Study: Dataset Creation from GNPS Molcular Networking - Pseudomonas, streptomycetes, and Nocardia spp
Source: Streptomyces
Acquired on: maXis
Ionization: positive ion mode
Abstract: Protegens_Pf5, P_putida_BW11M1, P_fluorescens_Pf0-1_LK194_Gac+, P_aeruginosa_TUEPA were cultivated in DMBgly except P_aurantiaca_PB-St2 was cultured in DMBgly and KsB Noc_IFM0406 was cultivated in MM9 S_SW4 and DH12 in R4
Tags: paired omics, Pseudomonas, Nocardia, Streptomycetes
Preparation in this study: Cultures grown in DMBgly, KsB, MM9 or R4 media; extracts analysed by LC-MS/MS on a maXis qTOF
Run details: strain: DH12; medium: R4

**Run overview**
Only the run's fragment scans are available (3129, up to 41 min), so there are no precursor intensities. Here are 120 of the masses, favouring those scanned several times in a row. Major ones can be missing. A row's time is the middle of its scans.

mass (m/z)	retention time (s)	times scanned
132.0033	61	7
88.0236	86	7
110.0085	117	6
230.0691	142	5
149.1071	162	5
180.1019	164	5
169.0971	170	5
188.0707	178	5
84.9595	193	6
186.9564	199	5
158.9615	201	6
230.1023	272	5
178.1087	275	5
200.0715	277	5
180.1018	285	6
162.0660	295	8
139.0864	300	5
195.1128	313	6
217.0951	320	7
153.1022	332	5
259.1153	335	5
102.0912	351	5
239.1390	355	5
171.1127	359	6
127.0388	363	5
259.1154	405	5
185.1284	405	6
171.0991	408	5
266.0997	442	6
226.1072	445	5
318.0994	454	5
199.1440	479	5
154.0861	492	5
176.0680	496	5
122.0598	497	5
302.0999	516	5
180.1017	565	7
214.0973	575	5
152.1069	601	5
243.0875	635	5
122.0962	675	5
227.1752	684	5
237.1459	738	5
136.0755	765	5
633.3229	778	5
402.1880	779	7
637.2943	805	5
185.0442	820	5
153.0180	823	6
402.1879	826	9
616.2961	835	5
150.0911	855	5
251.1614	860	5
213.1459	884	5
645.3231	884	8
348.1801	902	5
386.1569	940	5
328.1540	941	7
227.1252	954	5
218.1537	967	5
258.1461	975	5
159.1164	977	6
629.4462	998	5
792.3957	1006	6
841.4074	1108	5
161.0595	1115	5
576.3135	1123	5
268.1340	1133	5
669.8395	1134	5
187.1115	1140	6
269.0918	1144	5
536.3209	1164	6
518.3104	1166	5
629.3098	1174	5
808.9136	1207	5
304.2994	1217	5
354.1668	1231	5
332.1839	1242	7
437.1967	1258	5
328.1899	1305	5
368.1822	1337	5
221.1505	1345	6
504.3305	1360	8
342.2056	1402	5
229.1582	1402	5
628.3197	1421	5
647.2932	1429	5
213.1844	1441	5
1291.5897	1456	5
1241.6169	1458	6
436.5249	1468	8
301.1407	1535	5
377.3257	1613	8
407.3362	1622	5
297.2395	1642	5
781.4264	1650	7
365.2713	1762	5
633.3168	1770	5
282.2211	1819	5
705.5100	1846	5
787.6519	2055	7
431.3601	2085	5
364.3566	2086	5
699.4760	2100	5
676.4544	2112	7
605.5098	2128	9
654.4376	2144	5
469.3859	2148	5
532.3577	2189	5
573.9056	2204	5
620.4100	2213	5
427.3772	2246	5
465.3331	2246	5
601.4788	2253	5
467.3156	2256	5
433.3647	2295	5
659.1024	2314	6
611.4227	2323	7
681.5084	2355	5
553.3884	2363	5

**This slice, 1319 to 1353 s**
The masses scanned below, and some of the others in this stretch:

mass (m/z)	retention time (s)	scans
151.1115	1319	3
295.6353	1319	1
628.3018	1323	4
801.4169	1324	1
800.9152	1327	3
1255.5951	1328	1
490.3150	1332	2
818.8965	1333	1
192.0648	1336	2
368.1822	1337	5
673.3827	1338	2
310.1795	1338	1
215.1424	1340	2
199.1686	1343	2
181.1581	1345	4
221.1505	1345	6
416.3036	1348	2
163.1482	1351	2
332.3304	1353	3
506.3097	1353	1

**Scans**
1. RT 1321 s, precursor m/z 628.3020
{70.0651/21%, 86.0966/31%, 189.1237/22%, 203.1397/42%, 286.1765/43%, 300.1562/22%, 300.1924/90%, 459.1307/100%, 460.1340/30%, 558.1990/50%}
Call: Small ions: 86.0966 C5H12N+, 70.0651 C4H8N+. Commonly read as 86.0966 (leucine or isoleucine immonium), 70.0651 (proline immonium), though other structures fit.

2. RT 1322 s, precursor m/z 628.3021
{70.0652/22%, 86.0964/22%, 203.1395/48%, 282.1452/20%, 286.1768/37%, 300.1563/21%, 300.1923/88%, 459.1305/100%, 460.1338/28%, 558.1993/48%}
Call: Small ions: 86.0964 C5H12N+, 70.0652 C4H8N+. Commonly read as 86.0964 (leucine or isoleucine immonium), 70.0652 (proline immonium), though other structures fit.

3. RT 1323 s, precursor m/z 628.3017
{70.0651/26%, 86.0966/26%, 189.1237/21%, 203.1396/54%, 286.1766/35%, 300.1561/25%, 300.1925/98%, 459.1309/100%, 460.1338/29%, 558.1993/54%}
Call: Small ions: 86.0966 C5H12N+, 70.0651 C4H8N+. Commonly read as 86.0966 (leucine or isoleucine immonium), 70.0651 (proline immonium), though other structures fit.

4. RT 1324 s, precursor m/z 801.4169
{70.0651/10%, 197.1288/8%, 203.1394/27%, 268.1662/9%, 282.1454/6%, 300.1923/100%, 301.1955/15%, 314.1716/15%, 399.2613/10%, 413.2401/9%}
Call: Small ions: 70.0651 C4H8N+.

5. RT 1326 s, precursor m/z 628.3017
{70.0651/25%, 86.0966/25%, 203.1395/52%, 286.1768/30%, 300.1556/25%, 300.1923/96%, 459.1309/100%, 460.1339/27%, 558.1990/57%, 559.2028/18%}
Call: Small ions: 86.0966 C5H12N+, 70.0651 C4H8N+. Commonly read as 86.0966 (leucine or isoleucine immonium), 70.0651 (proline immonium), though other structures fit.

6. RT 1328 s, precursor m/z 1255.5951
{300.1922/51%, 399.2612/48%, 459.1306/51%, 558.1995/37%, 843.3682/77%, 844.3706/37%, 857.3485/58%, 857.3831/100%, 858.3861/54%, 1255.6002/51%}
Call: Tentative composition C61H83N12O17+. Class: Peptidomimetics.
Peak assignments:
300.1922: C14H26N3O4+
1255.6002: C61H83N12O17+ (precursor)

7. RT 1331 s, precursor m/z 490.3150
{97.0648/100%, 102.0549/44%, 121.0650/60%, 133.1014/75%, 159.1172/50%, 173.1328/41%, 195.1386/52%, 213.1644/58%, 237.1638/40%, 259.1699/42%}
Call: Tentative composition C28H44NO6+.
Peak assignments:
97.0648: C6H9O+
102.0549: C4H8NO2+
121.0650: C8H9O+
133.1014: C10H13+
159.1172: C12H15+
173.1328: C13H17+
195.1386: C12H19O2+
213.1644: C16H21+
237.1638: C18H21+
259.1699: C17H23O2+

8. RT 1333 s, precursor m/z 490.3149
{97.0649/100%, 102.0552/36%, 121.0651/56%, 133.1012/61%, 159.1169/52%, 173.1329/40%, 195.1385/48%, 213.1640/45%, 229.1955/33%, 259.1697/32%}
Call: Tentative composition C28H44NO6+.
Peak assignments:
97.0649: C6H9O+
102.0552: C4H8NO2+
121.0651: C8H9O+
133.1012: C10H13+
159.1169: C12H15+
173.1329: C13H17+
195.1385: C12H19O2+
213.1640: C16H21+
229.1955: C17H25+
259.1697: C17H23O2+

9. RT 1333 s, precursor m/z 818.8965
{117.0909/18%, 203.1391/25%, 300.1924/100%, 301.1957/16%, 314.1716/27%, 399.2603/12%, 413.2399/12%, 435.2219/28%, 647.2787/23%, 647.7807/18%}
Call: No confident match or formula.

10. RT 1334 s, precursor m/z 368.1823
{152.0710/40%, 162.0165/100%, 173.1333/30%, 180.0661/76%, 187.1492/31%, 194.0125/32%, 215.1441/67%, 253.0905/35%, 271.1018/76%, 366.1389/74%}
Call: Likely formula C20H27NO4 ([M+Na]+, ion C20H27NNaO4+).
Peak assignments:
152.0710: C8H10NO2+
162.0165: C6H5NNaO3+
173.1333: C13H17+
180.0661: C9H10NO3+
187.1492: C14H19+
215.1441: C15H19O+

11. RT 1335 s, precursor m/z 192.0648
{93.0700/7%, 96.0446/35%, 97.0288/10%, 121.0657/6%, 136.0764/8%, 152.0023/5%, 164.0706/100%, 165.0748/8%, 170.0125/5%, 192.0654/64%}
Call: Precursor loses CO to 164.0706. Candidate ion formulas, none certain: C10H10NO3+ 0.86. Assuming C10H10NO3+: fragment formulas: 164.0706 C9H10NO2+, 136.0764 C8H10NO+, 121.0657 C8H9O+, 97.0288 C5H5O2+, 96.0446 C5H6NO+, 93.0700 C7H9+.

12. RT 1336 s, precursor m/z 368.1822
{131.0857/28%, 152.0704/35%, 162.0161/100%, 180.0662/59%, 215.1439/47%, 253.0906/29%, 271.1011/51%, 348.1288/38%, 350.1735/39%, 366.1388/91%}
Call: Likely formula C20H27NO4 ([M+Na]+, ion C20H27NNaO4+).
Peak assignments:
131.0857: C10H11+
152.0704: C8H10NO2+
162.0161: C6H5NNaO3+
180.0662: C9H10NO3+
215.1439: C15H19O+
350.1735: C20H25NNaO3+ (loss of H2O)

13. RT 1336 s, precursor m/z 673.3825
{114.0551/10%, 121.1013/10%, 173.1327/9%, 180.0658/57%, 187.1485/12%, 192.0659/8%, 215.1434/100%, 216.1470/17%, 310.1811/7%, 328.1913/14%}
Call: Small ions: 173.1327 C13H17+, 121.1013 C9H13+, 114.0551 C5H8NO2+.

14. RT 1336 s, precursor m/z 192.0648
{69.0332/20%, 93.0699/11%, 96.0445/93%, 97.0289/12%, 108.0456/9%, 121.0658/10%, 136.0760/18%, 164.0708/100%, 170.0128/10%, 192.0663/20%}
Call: Tentative composition C10H10NO3+. The call may need more than this one scan.
Peak assignments:
69.0332: C4H5O+
93.0699: C7H9+ (loss of C3HNO3)
96.0445: C5H6NO+ (loss of C5H4O2)
97.0289: C5H5O2+ (loss of C5H5NO)
121.0658: C8H9O+ (loss of C2HNO2)
136.0760: C8H10NO+ (loss of C2O2)
164.0708: C9H10NO2+ (loss of CO)
192.0663: C10H10NO3+ (precursor)

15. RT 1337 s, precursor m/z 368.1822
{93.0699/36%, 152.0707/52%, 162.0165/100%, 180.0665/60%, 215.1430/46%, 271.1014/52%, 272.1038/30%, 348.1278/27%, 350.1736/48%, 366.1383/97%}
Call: Likely formula C20H27NO4 ([M+Na]+, ion C20H27NNaO4+).
Peak assignments:
93.0699: C7H9+
152.0707: C8H10NO2+
162.0165: C6H5NNaO3+
180.0665: C9H10NO3+
215.1430: C15H19O+
272.1038: C16H16O4+•
350.1736: C20H25NNaO3+ (loss of H2O)

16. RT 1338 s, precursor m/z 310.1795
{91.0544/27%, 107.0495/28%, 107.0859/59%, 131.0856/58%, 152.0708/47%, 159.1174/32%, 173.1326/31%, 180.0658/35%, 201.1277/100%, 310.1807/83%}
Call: Comes out with scan 10, and the two masses fit one molecule, C20H27NO4, as [M+Na]+ there and [M+H-2H2O]+ here. So this ion is probably C20H24NO2+.
Peak assignments:
91.0544: C7H7+
107.0495: C7H7O+
107.0859: C8H11+
131.0856: C10H11+
152.0708: C8H10NO2+
159.1174: C12H15+
173.1326: C13H17+
201.1277: C14H17O+
310.1807: C20H24NO2+ (precursor)

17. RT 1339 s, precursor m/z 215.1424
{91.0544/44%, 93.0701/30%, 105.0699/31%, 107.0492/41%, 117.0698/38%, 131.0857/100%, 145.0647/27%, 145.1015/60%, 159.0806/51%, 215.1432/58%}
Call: Composition C15H19O+; not identified further.
Peak assignments:
91.0544: C7H7+
93.0701: C7H9+
105.0699: C8H9+
107.0492: C7H7O+
117.0698: C9H9+ (loss of C6H10O)
131.0857: C10H11+ (loss of C5H8O)
145.0647: C10H9O+ (loss of C5H10)
145.1015: C11H13+ (loss of C4H6O)
159.0806: C11H11O+ (loss of C4H8)
215.1432: C15H19O+ (precursor)

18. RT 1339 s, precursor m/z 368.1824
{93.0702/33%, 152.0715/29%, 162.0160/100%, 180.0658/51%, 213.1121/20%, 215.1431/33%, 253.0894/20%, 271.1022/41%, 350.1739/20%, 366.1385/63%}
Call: Likely formula C20H27NO4 ([M+Na]+, ion C20H27NNaO4+).
Peak assignments:
93.0702: C7H9+
152.0715: C8H10NO2+
162.0160: C6H5NNaO3+
180.0658: C9H10NO3+
213.1121: C11H17O4+
215.1431: C15H19O+
350.1739: C20H25NNaO3+ (loss of H2O)

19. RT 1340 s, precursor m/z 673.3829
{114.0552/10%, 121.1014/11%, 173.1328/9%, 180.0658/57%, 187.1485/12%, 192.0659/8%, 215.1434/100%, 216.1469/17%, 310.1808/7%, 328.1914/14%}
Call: Small ions: 173.1328 C13H17+, 121.1014 C9H13+, 114.0552 C5H8NO2+.

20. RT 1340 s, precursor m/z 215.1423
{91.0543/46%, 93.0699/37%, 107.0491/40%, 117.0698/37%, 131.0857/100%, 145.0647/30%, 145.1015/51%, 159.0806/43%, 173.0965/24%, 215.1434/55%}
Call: Composition C15H19O+; not identified further.
Peak assignments:
91.0543: C7H7+
93.0699: C7H9+
107.0491: C7H7O+
117.0698: C9H9+ (loss of C6H10O)
131.0857: C10H11+ (loss of C5H8O)
145.0647: C10H9O+ (loss of C5H10)
145.1015: C11H13+ (loss of C4H6O)
159.0806: C11H11O+ (loss of C4H8)
173.0965: C12H13O+ (loss of C3H6)
215.1434: C15H19O+ (precursor)

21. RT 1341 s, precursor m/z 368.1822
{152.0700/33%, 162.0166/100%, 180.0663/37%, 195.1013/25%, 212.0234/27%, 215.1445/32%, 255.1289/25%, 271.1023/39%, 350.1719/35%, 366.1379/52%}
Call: Likely formula C20H27NO4 ([M+Na]+, ion C20H27NNaO4+).
Peak assignments:
152.0700: C8H10NO2+
162.0166: C6H5NNaO3+
180.0663: C9H10NO3+
195.1013: C11H15O3+
350.1719: C20H25NNaO3+ (loss of H2O)

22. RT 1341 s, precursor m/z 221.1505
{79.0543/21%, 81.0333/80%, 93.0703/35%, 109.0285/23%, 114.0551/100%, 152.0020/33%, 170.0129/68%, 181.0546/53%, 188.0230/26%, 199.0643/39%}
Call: Composition C12H22NaO2+; not identified further. This ion alone may not settle the call. Much of the strong signal is not assigned to this ion.

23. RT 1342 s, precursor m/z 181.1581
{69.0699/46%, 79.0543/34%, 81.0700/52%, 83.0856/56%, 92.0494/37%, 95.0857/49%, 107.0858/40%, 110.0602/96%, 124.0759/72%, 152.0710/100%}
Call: Composition C12H21O+; not identified further.
Peak assignments:
69.0699: C5H9+
79.0543: C6H7+
81.0700: C6H9+
83.0856: C6H11+ (loss of C6H10O)
95.0857: C7H11+ (loss of C5H10O)
107.0858: C8H11+ (loss of C4H10O)

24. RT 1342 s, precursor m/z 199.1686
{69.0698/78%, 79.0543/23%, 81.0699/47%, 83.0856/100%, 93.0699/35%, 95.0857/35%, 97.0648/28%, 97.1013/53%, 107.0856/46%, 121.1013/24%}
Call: Composition C12H23O2+; not identified further.
Peak assignments:
69.0698: C5H9+
79.0543: C6H7+
81.0699: C6H9+
83.0856: C6H11+
93.0699: C7H9+
95.0857: C7H11+
97.0648: C6H9O+
97.1013: C7H13+
107.0856: C8H11+
121.1013: C9H13+

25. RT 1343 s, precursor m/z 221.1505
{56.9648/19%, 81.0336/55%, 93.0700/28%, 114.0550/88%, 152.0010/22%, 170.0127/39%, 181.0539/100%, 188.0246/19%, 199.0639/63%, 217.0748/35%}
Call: Composition C12H22NaO2+; not identified further. This ion alone may not settle the call. Much of the strong signal is not assigned to this ion.

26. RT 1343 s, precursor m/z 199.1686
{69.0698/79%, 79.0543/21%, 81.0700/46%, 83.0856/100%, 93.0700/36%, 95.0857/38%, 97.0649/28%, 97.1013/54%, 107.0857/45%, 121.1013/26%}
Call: Composition C12H23O2+; not identified further.
Peak assignments:
69.0698: C5H9+
79.0543: C6H7+
81.0700: C6H9+
83.0856: C6H11+
93.0700: C7H9+
95.0857: C7H11+
97.0649: C6H9O+
97.1013: C7H13+
107.0857: C8H11+
121.1013: C9H13+

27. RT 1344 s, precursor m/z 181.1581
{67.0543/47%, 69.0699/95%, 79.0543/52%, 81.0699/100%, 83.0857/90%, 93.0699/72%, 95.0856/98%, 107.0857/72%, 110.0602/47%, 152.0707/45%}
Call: Composition C12H21O+; not identified further.
Peak assignments:
67.0543: C5H7+
69.0699: C5H9+
79.0543: C6H7+
81.0699: C6H9+
83.0857: C6H11+ (loss of C6H10O)
93.0699: C7H9+ (loss of C5H12O)
95.0856: C7H11+ (loss of C5H10O)
107.0857: C8H11+ (loss of C4H10O)

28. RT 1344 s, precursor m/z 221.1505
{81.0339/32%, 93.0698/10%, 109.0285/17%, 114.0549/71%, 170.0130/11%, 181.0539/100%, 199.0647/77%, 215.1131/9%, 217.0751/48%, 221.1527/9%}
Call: Composition C12H22NaO2+; not identified further. This ion alone may not settle the call. Much of the strong signal is not assigned to this ion.

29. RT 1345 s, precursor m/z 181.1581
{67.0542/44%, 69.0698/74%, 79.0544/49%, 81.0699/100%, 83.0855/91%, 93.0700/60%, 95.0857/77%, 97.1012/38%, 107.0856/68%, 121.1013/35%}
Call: Composition C12H21O+; not identified further.
Peak assignments:
67.0542: C5H7+
69.0698: C5H9+
79.0544: C6H7+
81.0699: C6H9+
83.0855: C6H11+ (loss of C6H10O)
93.0700: C7H9+ (loss of C5H12O)
95.0857: C7H11+ (loss of C5H10O)
97.1012: C7H13+ (loss of C5H8O)
107.0856: C8H11+ (loss of C4H10O)
121.1013: C9H13+ (loss of C3H8O)

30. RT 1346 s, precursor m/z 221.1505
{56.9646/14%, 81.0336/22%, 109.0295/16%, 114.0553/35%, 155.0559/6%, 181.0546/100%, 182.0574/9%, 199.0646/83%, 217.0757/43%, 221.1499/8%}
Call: Composition C12H22NaO2+; not identified further. This ion alone may not settle the call. Much of the strong signal is not assigned to this ion.

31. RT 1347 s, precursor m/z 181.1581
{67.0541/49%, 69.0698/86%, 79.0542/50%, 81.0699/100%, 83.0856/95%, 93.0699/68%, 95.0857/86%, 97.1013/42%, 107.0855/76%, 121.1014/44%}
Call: Composition C12H21O+; not identified further.
Peak assignments:
67.0541: C5H7+
69.0698: C5H9+
79.0542: C6H7+
81.0699: C6H9+
83.0856: C6H11+ (loss of C6H10O)
93.0699: C7H9+ (loss of C5H12O)
95.0857: C7H11+ (loss of C5H10O)
97.1013: C7H13+ (loss of C5H8O)
107.0855: C8H11+ (loss of C4H10O)
121.1014: C9H13+ (loss of C3H8O)

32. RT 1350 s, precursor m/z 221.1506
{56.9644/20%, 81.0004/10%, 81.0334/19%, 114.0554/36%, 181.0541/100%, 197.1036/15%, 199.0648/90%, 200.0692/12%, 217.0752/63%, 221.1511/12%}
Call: Unassigned.

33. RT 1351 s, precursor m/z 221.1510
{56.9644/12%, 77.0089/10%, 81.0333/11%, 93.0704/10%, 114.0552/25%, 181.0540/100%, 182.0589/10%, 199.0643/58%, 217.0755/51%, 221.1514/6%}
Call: No confident match or formula.

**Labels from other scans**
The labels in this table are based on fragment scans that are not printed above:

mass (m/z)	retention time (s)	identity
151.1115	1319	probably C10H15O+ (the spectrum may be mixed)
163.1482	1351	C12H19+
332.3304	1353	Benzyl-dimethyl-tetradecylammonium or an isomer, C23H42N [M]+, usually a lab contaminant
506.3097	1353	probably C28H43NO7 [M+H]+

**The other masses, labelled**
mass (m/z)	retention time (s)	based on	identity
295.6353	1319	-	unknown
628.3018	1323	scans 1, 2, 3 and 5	unknown
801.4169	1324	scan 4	unknown
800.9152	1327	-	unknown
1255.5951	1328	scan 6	tentatively C61H83N12O17+
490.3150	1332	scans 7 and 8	tentatively C28H44NO6+
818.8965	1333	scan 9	unknown
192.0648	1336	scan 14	tentatively C10H10NO3+
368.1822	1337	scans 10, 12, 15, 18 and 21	probably C20H27NO4 [M+Na]+
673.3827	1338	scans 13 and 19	unknown
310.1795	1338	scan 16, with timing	probably [M+H-2H2O]+ of the molecule that gives 368.1822 (C20H27NO4)
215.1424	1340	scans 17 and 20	C15H19O+
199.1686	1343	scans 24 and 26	C12H23O2+
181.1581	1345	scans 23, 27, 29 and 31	C12H21O+
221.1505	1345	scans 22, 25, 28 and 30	probably C12H22NaO2+ (the spectrum may be mixed)
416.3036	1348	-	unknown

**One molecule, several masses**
- At 1337 s, 2 masses probably come from one molecule, C20H27NO4: 368.1822 [M+Na]+ and 310.1795 [M+H-2H2O]+.